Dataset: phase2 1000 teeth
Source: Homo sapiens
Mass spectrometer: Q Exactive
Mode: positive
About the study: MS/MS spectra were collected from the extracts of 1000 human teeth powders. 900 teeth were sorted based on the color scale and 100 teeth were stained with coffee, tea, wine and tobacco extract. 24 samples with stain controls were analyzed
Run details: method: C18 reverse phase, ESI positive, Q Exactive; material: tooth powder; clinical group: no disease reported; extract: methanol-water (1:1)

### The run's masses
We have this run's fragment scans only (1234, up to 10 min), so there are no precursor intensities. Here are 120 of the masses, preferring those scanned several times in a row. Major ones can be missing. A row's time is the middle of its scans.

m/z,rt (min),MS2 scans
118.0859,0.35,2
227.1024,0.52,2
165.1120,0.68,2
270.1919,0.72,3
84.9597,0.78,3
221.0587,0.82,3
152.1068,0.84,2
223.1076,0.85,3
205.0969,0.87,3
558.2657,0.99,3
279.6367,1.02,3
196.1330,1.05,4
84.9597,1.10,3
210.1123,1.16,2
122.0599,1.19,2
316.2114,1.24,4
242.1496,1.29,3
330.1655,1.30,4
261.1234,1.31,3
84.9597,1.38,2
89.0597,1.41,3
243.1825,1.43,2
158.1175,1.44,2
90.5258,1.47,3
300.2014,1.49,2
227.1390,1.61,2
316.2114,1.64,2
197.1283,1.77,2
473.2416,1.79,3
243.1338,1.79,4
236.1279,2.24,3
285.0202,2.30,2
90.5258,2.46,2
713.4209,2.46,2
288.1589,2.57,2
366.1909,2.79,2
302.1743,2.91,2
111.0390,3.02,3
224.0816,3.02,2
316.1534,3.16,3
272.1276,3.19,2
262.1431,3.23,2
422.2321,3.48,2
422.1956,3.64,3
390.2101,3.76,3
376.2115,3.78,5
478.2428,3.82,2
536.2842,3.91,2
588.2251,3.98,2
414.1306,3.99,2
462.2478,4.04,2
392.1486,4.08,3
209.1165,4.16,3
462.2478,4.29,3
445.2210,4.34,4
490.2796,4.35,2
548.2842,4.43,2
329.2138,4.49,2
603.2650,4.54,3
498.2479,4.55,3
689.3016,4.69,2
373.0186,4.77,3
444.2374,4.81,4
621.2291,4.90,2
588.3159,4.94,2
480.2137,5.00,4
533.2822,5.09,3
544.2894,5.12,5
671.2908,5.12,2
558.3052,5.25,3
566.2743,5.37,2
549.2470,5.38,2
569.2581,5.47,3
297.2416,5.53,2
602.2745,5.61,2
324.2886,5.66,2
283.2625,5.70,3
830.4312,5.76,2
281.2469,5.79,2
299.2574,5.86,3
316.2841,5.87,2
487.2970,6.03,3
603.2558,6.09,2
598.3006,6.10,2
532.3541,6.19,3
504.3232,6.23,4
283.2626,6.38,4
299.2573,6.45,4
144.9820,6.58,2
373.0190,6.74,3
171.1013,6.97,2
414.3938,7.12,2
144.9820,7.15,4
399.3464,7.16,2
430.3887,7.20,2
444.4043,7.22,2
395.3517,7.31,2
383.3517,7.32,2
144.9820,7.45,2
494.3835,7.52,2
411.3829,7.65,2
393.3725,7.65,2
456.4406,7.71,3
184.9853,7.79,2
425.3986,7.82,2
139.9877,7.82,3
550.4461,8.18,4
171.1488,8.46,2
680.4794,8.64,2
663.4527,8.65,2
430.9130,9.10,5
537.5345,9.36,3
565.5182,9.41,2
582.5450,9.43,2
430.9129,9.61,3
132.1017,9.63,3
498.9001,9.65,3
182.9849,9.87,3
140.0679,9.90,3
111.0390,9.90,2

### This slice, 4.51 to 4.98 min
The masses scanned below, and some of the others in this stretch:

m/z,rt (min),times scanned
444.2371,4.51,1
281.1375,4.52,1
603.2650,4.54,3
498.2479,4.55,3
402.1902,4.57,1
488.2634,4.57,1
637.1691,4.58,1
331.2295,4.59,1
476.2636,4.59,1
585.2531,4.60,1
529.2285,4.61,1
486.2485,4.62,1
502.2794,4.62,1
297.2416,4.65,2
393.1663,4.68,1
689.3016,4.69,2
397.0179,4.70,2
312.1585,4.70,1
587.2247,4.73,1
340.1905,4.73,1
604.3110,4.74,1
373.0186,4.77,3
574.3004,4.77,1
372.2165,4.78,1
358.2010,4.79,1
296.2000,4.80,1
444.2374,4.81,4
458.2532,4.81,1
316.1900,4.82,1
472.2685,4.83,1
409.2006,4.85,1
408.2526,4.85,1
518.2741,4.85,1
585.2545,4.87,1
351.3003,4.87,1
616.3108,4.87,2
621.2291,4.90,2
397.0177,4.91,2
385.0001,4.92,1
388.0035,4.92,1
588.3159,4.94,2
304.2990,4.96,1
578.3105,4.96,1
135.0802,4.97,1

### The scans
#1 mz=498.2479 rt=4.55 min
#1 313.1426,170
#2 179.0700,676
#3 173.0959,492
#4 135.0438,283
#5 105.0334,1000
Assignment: C28H36NO7+; most likely C28H32O7 as [M+NH4]+. No structure assigned. Estimated probability 0.95.
Annotated peaks:
- 105.0334: C7H5O+
- 135.0438: C8H7O2+
- 173.0959: C12H13O+
- 179.0700: C10H11O3+
- 313.1426: C19H21O4+
Chance of each structure for C28H32O7 [M+NH4]+:
- CC(C)(c1ccc(OCC(O)CO)cc1)c1ccc(OCC(O)COC(=O)c2ccccc2)cc1 (in silico), p=0.22
- other, p=0.78

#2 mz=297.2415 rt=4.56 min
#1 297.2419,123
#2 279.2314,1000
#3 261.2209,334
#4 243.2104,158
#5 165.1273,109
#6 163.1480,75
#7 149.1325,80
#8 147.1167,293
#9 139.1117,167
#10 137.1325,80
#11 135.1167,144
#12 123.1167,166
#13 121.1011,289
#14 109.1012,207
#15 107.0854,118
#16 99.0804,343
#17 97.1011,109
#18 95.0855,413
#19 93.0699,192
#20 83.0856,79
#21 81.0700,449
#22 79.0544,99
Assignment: The ion is C18H33O3+. Estimated probability 1.00.
Annotated peaks:
- 79.0544: C6H7+
- 81.0700: C6H9+
- 83.0856: C6H11+
- 93.0699: C7H9+
- 95.0855: C7H11+
- 97.1011: C7H13+
- 99.0804: C6H11O+
- 107.0854: C8H11+
- 109.1012: C8H13+
- 121.1011: C9H13+
- 123.1167: C9H15+
- 135.1167: C10H15+
- 137.1325: C10H17+
- 139.1117: C9H15O+
- 147.1167: C11H15+
- 149.1325: C11H17+
- 163.1480: C12H19+
- 165.1273: C11H17O+
- 243.2104: C18H27+
- 261.2209: C18H29O+
- 279.2314: C18H31O2+
- 297.2419: C18H33O3+ (precursor)

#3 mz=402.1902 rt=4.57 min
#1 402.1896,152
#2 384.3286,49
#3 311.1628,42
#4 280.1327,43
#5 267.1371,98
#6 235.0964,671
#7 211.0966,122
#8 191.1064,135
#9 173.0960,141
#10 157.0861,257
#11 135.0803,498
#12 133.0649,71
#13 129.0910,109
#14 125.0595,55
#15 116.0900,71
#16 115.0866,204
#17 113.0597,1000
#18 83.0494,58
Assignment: Ion formula probably C22H28NO6+. Estimated probability 0.58.
Annotated peaks:
- 83.0494: C5H7O+
- 113.0597: C6H9O2+
- 125.0595: C7H9O2+
- 129.0910: C7H13O2+
- 133.0649: C9H9O+
- 135.0803: C9H11O+
- 157.0861: C8H13O3+
- 173.0960: C12H13O+
- 191.1064: C12H15O2+
- 211.0966: C11H15O4+
- 235.0964: C13H15O4+
- 267.1371: C18H19O2+
- 280.1327: C18H18NO2+
- 311.1628: C20H23O3+
- 402.1896: C22H28NO6+ (precursor)

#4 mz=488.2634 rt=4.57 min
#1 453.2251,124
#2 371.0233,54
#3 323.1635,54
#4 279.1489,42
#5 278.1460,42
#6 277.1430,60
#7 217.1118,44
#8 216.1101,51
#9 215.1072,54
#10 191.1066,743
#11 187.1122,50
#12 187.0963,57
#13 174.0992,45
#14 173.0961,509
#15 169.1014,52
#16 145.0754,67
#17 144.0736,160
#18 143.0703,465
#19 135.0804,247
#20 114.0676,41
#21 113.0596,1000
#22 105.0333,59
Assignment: Ion formula probably C27H38NO7+. Estimated probability 0.86.
Annotated peaks:
- 105.0333: C7H5O+
- 113.0596: C6H9O2+
- 135.0804: C9H11O+
- 143.0703: C7H11O3+
- 169.1014: C13H13+
- 173.0961: C12H13O+
- 187.0963: C9H15O4+
- 187.1122: C13H15O+
- 191.1066: C12H15O2+
- 215.1072: C14H15O2+
- 277.1430: C16H21O4+
- 323.1635: C21H23O3+
- 453.2251: C27H33O6+

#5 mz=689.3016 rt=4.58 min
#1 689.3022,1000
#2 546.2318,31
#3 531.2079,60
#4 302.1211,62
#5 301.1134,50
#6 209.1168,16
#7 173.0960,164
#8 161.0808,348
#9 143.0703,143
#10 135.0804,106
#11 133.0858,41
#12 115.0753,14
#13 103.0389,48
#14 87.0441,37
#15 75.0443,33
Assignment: Ranked ion formulas (unconfirmed): C32H49O16+, score 0.76. Top candidate: [M+H]+ of C32H48O16. Assuming C32H49O16+: assigned product ions: 531.2079 C24H35O13+, 301.1134 C10H21O10+, 209.1168 C12H17O3+, 173.0960 C12H13O+, 161.0808 C7H13O4+, 143.0703 C7H11O3+, 135.0804 C9H11O+, 133.0858 C6H13O3+, 115.0753 C6H11O2+, 103.0389 C4H7O3+, 87.0441 C4H7O2+, 75.0443 C3H7O2+.

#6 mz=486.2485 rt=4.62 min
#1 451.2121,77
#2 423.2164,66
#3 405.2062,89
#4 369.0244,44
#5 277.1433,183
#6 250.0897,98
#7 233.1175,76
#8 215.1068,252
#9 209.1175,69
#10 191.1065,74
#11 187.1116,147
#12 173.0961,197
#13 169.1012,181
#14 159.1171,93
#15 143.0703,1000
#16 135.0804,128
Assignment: C27H36NO7+; most likely C27H32O7 as [M+NH4]+. No structure assigned. Estimated probability 0.85. Likely class: Benzene and substituted derivatives.
Annotated peaks:
- 135.0804: C9H11O+
- 143.0703: C7H11O3+
- 159.1171: C12H15+
- 169.1012: C13H13+
- 173.0961: C12H13O+
- 187.1116: C13H15O+
- 191.1065: C12H15O2+
- 209.1175: C12H17O3+
- 215.1068: C14H15O2+
- 233.1175: C14H17O3+
- 277.1433: C16H21O4+
- 405.2062: C26H29O4+
- 423.2164: C26H31O5+
- 451.2121: C27H31O6+

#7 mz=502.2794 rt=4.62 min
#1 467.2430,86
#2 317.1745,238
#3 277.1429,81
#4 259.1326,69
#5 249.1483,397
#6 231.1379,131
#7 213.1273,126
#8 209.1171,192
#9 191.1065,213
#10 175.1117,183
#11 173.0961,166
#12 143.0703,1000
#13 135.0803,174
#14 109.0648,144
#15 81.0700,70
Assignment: C28H40NO7+; most likely C28H36O7 as [M+NH4]+. No structure assigned. Estimated probability 0.99. Likely class: Benzene and substituted derivatives.
Annotated peaks:
- 81.0700: C6H9+
- 109.0648: C7H9O+
- 135.0803: C9H11O+
- 143.0703: C7H11O3+
- 173.0961: C12H13O+
- 175.1117: C12H15O+
- 191.1065: C12H15O2+
- 209.1171: C12H17O3+
- 213.1273: C15H17O+
- 231.1379: C15H19O2+
- 249.1483: C15H21O3+
- 259.1326: C16H19O3+
- 277.1429: C16H21O4+
- 317.1745: C19H25O4+
- 467.2430: C28H35O6+

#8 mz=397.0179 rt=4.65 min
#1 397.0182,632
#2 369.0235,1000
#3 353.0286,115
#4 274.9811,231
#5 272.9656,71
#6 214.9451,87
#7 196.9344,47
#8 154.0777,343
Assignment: Ranked ion formulas (unconfirmed): C19H14BrN2O3+, score 0.31. Precursor loses CO to 369.0235, CO2 to 353.0286.

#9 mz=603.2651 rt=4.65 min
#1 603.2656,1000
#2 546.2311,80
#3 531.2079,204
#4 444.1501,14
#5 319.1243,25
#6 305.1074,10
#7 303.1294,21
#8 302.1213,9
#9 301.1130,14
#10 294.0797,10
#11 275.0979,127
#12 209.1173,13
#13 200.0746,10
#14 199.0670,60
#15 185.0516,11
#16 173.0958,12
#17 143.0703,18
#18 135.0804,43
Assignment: Ion formula probably C28H43O14+. Another ion of the same compound would help confirm this. Estimated probability 0.62.
Annotated peaks:
- 135.0804: C9H11O+
- 143.0703: C7H11O3+
- 173.0958: C12H13O+
- 209.1173: C12H17O3+
- 275.0979: C8H19O10+
- 301.1130: C10H21O10+
- 303.1294: C10H23O10+
- 305.1074: C9H21O11+
- 319.1243: C10H23O11+
- 531.2079: C24H35O13+
- 546.2311: C25H38O13+•
- 603.2656: C28H43O14+ (precursor)

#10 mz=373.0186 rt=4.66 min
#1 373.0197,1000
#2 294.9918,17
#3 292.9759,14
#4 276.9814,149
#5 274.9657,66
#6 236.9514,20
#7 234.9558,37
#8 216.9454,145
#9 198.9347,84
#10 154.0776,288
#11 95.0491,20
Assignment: Likely inorganic or metal-containing ion. Estimated probability 0.80.

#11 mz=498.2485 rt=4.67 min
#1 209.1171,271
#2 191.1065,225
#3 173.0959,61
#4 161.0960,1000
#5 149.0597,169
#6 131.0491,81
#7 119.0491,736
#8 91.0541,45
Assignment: C28H36NO7+; most likely C28H32O7 as [M+NH4]+. No structure assigned. Estimated probability 0.85. Likely class: Benzene and substituted derivatives. This scan alone may not settle the call.
Annotated peaks:
- 91.0541: C7H7+
- 119.0491: C8H7O+
- 131.0491: C9H7O+
- 149.0597: C9H9O2+
- 161.0960: C11H13O+
- 173.0959: C12H13O+
- 191.1065: C12H15O2+
- 209.1171: C12H17O3+
Chance of each structure for C28H32O7 [M+NH4]+:
- CC(C)(c1ccc(OCC(O)CO)cc1)c1ccc(OCC(O)COC(=O)c2ccccc2)cc1 (in silico), p=0.17
- other, p=0.83

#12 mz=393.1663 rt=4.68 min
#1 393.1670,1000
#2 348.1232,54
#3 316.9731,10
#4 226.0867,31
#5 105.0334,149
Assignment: Ion formula probably C22H26NaO5+. Another ion of the same compound would help confirm this. Estimated probability 0.82.
Annotated peaks:
- 105.0334: C7H5O+
- 393.1670: C22H26NaO5+ (precursor)

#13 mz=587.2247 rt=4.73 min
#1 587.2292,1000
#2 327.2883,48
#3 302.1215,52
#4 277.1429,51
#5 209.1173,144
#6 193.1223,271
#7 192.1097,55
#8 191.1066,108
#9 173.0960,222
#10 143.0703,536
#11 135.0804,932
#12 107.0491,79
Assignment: Low-mass fragments fit 143.0703 C7H11O3+, 135.0804 C9H11O+, 107.0491 C7H7O+.

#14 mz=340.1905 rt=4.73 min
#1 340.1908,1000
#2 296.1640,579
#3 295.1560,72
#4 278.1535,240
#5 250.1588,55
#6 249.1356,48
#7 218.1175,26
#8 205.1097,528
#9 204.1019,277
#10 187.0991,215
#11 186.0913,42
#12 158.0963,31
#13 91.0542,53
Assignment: The ion is C21H26NO3+. Estimated probability 0.98.
Annotated peaks:
- 91.0542: C7H7+
- 158.0963: C11H12N+
- 186.0913: C12H12NO+
- 187.0991: C12H13NO+•
- 204.1019: C12H14NO2+
- 205.1097: C12H15NO2+•
- 218.1175: C13H16NO2+
- 250.1588: C18H20N+
- 278.1535: C19H20NO+
- 295.1560: C19H21NO2+•
- 296.1640: C19H22NO2+
- 340.1908: C21H26NO3+ (precursor)

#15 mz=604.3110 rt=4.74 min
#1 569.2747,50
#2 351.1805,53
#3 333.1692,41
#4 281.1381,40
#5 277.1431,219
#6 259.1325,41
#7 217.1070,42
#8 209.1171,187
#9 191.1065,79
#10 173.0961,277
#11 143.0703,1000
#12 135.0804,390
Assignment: C32H46NO10+; most likely C32H42O10 as [M+NH4]+. No structure assigned. Estimated probability 0.97.
Annotated peaks:
- 135.0804: C9H11O+
- 143.0703: C7H11O3+
- 173.0961: C12H13O+
- 191.1065: C12H15O2+
- 209.1171: C12H17O3+
- 217.1070: C10H17O5+
- 259.1325: C16H19O3+
- 277.1431: C16H21O4+
- 281.1381: C15H21O5+
- 333.1692: C19H25O5+
- 351.1805: C19H27O6+
- 569.2747: C32H41O9+
Chance of each structure for C32H42O10 [M+NH4]+:
- C=C(C)C(=O)OCC(O)COCC(O)COc1ccc(C(C)(C)c2ccc(OCC(O)COC(=O)C(=C)C)cc2)cc1 (in silico), p=0.16
- other, p=0.84

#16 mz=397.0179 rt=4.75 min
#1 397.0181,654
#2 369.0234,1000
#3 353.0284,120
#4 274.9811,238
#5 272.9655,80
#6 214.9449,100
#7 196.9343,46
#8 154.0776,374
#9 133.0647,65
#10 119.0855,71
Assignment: Ranked ion formulas (unconfirmed): C19H14BrN2O3+, score 0.32. Precursor loses CO to 369.0234, CO2 to 353.0284. Low-mass fragments fit 119.0855 C9H11+.

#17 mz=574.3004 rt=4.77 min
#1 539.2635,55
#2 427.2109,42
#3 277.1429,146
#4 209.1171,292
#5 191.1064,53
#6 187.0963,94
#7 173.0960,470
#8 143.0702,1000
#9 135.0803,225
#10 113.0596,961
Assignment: C31H44NO9+; most likely C31H40O9 as [M+NH4]+. No structure assigned. Estimated probability 1.00. Likely class: Benzene and substituted derivatives.
Annotated peaks:
- 113.0596: C6H9O2+
- 135.0803: C9H11O+
- 143.0702: C7H11O3+
- 173.0960: C12H13O+
- 187.0963: C9H15O4+
- 191.1064: C12H15O2+
- 209.1171: C12H17O3+
- 277.1429: C16H21O4+
- 427.2109: C25H31O6+
- 539.2635: C31H39O8+
Chance of each structure for C31H40O9 [M+NH4]+:
- C=C(C)C(=O)OCC(O)COc1ccc(C(C)(C)c2ccc(OCC(O)COC(=O)CCCC(C)=O)cc2)cc1 (in silico), p=0.08
- C=C(C)C(=O)OCC(O)COc1ccc(C(C)(C)c2ccc(OCC(O)COC(=O)CCCCC=O)cc2)cc1, p=0.06
- other, p=0.86

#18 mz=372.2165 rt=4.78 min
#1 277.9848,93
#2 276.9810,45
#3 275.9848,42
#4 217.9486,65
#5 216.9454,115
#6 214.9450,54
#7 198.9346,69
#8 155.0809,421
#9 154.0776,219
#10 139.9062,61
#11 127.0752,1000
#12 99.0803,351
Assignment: C22H30NO4+; most likely C22H26O4 as [M+NH4]+. No structure assigned. Estimated probability 0.97.
Annotated peaks:
- 99.0803: C6H11O+
- 127.0752: C7H11O2+
- 154.0776: C12H10+•

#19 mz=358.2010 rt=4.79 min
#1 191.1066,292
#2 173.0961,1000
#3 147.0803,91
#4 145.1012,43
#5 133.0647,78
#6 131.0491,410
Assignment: The ion is C21H28NO4+. Estimated probability 1.00. Likely class: Benzene and substituted derivatives.
Annotated peaks:
- 131.0491: C9H7O+
- 133.0647: C9H9O+
- 145.1012: C11H13+
- 147.0803: C10H11O+
- 173.0961: C12H13O+
- 191.1066: C12H15O2+

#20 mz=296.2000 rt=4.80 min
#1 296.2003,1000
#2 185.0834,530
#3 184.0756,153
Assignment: The ion is C20H26NO+. Estimated probability 1.00. Likely class: Quinolines and derivatives.
Annotated peaks:
- 184.0756: C12H10NO+
- 185.0834: C12H11NO+•
- 296.2003: C20H26NO+ (precursor)

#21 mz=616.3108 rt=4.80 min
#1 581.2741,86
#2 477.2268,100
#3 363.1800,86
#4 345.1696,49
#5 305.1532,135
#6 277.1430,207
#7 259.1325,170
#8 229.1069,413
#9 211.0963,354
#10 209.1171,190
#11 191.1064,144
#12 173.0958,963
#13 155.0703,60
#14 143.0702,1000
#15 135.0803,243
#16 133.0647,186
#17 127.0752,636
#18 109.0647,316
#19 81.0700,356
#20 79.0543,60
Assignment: C33H46NO10+; most likely C33H42O10 as [M+NH4]+. No structure assigned. Estimated probability 0.84. Likely class: Benzene and substituted derivatives. This scan alone may not settle the call.
Annotated peaks:
- 79.0543: C6H7+
- 81.0700: C6H9+
- 109.0647: C7H9O+
- 127.0752: C7H11O2+
- 133.0647: C9H9O+
- 135.0803: C9H11O+
- 143.0702: C7H11O3+
- 155.0703: C8H11O3+
- 173.0958: C12H13O+
- 191.1064: C12H15O2+
- 209.1171: C12H17O3+
- 211.0963: C11H15O4+
- 229.1069: C11H17O5+
- 259.1325: C16H19O3+
- 277.1430: C16H21O4+
- 305.1532: C21H21O2+
- 345.1696: C20H25O5+
- 363.1800: C20H27O6+
- 581.2741: C33H41O9+

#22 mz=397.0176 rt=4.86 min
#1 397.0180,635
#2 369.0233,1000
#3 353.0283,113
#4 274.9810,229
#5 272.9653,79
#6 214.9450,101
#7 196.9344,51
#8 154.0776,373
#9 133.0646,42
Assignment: Ranked ion formulas (unconfirmed): C19H14BrN2O3+, score 0.32. Precursor loses CO to 369.0233, CO2 to 353.0283.

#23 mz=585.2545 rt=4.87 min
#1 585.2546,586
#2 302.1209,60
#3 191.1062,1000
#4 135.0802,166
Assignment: Ranked ion formulas (unconfirmed): C28H41O13+, score 0.57. Top candidate: [M+H]+ of C28H40O13. Assuming C28H41O13+: peaks explained: 191.1062 C12H15O2+, 135.0802 C9H11O+.

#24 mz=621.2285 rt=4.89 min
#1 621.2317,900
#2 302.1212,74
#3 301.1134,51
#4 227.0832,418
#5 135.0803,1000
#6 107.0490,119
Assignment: Ranked ion formulas (unconfirmed): C32H38NaO11+, score 0.27. Low-mass fragments fit 135.0803 C9H11O+, 107.0490 C7H7O+.

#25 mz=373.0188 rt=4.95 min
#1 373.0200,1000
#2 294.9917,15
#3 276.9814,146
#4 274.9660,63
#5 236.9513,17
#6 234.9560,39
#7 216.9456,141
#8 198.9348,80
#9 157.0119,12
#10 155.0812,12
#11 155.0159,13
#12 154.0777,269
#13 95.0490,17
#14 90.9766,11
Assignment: Likely inorganic or metal-containing ion. Estimated probability 0.80.

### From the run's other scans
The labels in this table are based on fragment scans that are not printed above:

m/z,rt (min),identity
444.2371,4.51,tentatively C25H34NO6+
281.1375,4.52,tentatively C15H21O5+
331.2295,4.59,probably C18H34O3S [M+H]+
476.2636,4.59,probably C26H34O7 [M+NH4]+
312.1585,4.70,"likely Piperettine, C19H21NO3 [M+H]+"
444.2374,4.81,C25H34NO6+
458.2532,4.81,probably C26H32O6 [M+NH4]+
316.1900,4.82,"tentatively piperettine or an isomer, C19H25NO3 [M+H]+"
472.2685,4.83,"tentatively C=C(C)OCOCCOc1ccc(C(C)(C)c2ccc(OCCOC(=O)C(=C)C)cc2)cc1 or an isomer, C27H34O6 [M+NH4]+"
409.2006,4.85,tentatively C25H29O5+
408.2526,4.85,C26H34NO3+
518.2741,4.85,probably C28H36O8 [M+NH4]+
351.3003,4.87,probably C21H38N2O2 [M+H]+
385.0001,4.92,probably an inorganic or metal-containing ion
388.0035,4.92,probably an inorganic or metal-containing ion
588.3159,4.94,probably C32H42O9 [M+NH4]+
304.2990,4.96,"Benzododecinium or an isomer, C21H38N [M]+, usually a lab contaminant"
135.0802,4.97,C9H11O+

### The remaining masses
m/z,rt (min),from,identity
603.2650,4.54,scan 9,tentatively C28H43O14+
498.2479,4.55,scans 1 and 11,probably C28H32O7 [M+NH4]+
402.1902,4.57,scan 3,tentatively C22H28NO6+
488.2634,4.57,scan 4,tentatively C27H38NO7+
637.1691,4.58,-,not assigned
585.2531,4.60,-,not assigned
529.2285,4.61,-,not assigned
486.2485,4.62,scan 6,probably C27H32O7 [M+NH4]+
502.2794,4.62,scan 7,probably C28H36O7 [M+NH4]+
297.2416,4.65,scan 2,C18H33O3+
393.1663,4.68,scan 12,tentatively C22H26NaO5+
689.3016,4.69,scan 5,not assigned
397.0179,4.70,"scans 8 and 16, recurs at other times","not assigned (perhaps background, or a peak's tail)"
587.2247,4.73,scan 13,not assigned
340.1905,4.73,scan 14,C21H26NO3+
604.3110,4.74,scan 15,probably C32H42O10 [M+NH4]+
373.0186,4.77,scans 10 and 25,probably an inorganic or metal-containing ion
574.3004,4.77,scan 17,probably C31H40O9 [M+NH4]+
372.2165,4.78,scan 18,probably C22H26O4 [M+NH4]+
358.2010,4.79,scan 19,C21H28NO4+
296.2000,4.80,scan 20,C20H26NO+
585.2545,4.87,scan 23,not assigned
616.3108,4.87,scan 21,probably C33H42O10 [M+NH4]+
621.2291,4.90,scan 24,not assigned
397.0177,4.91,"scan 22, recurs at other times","not assigned (perhaps background, or a peak's tail)"
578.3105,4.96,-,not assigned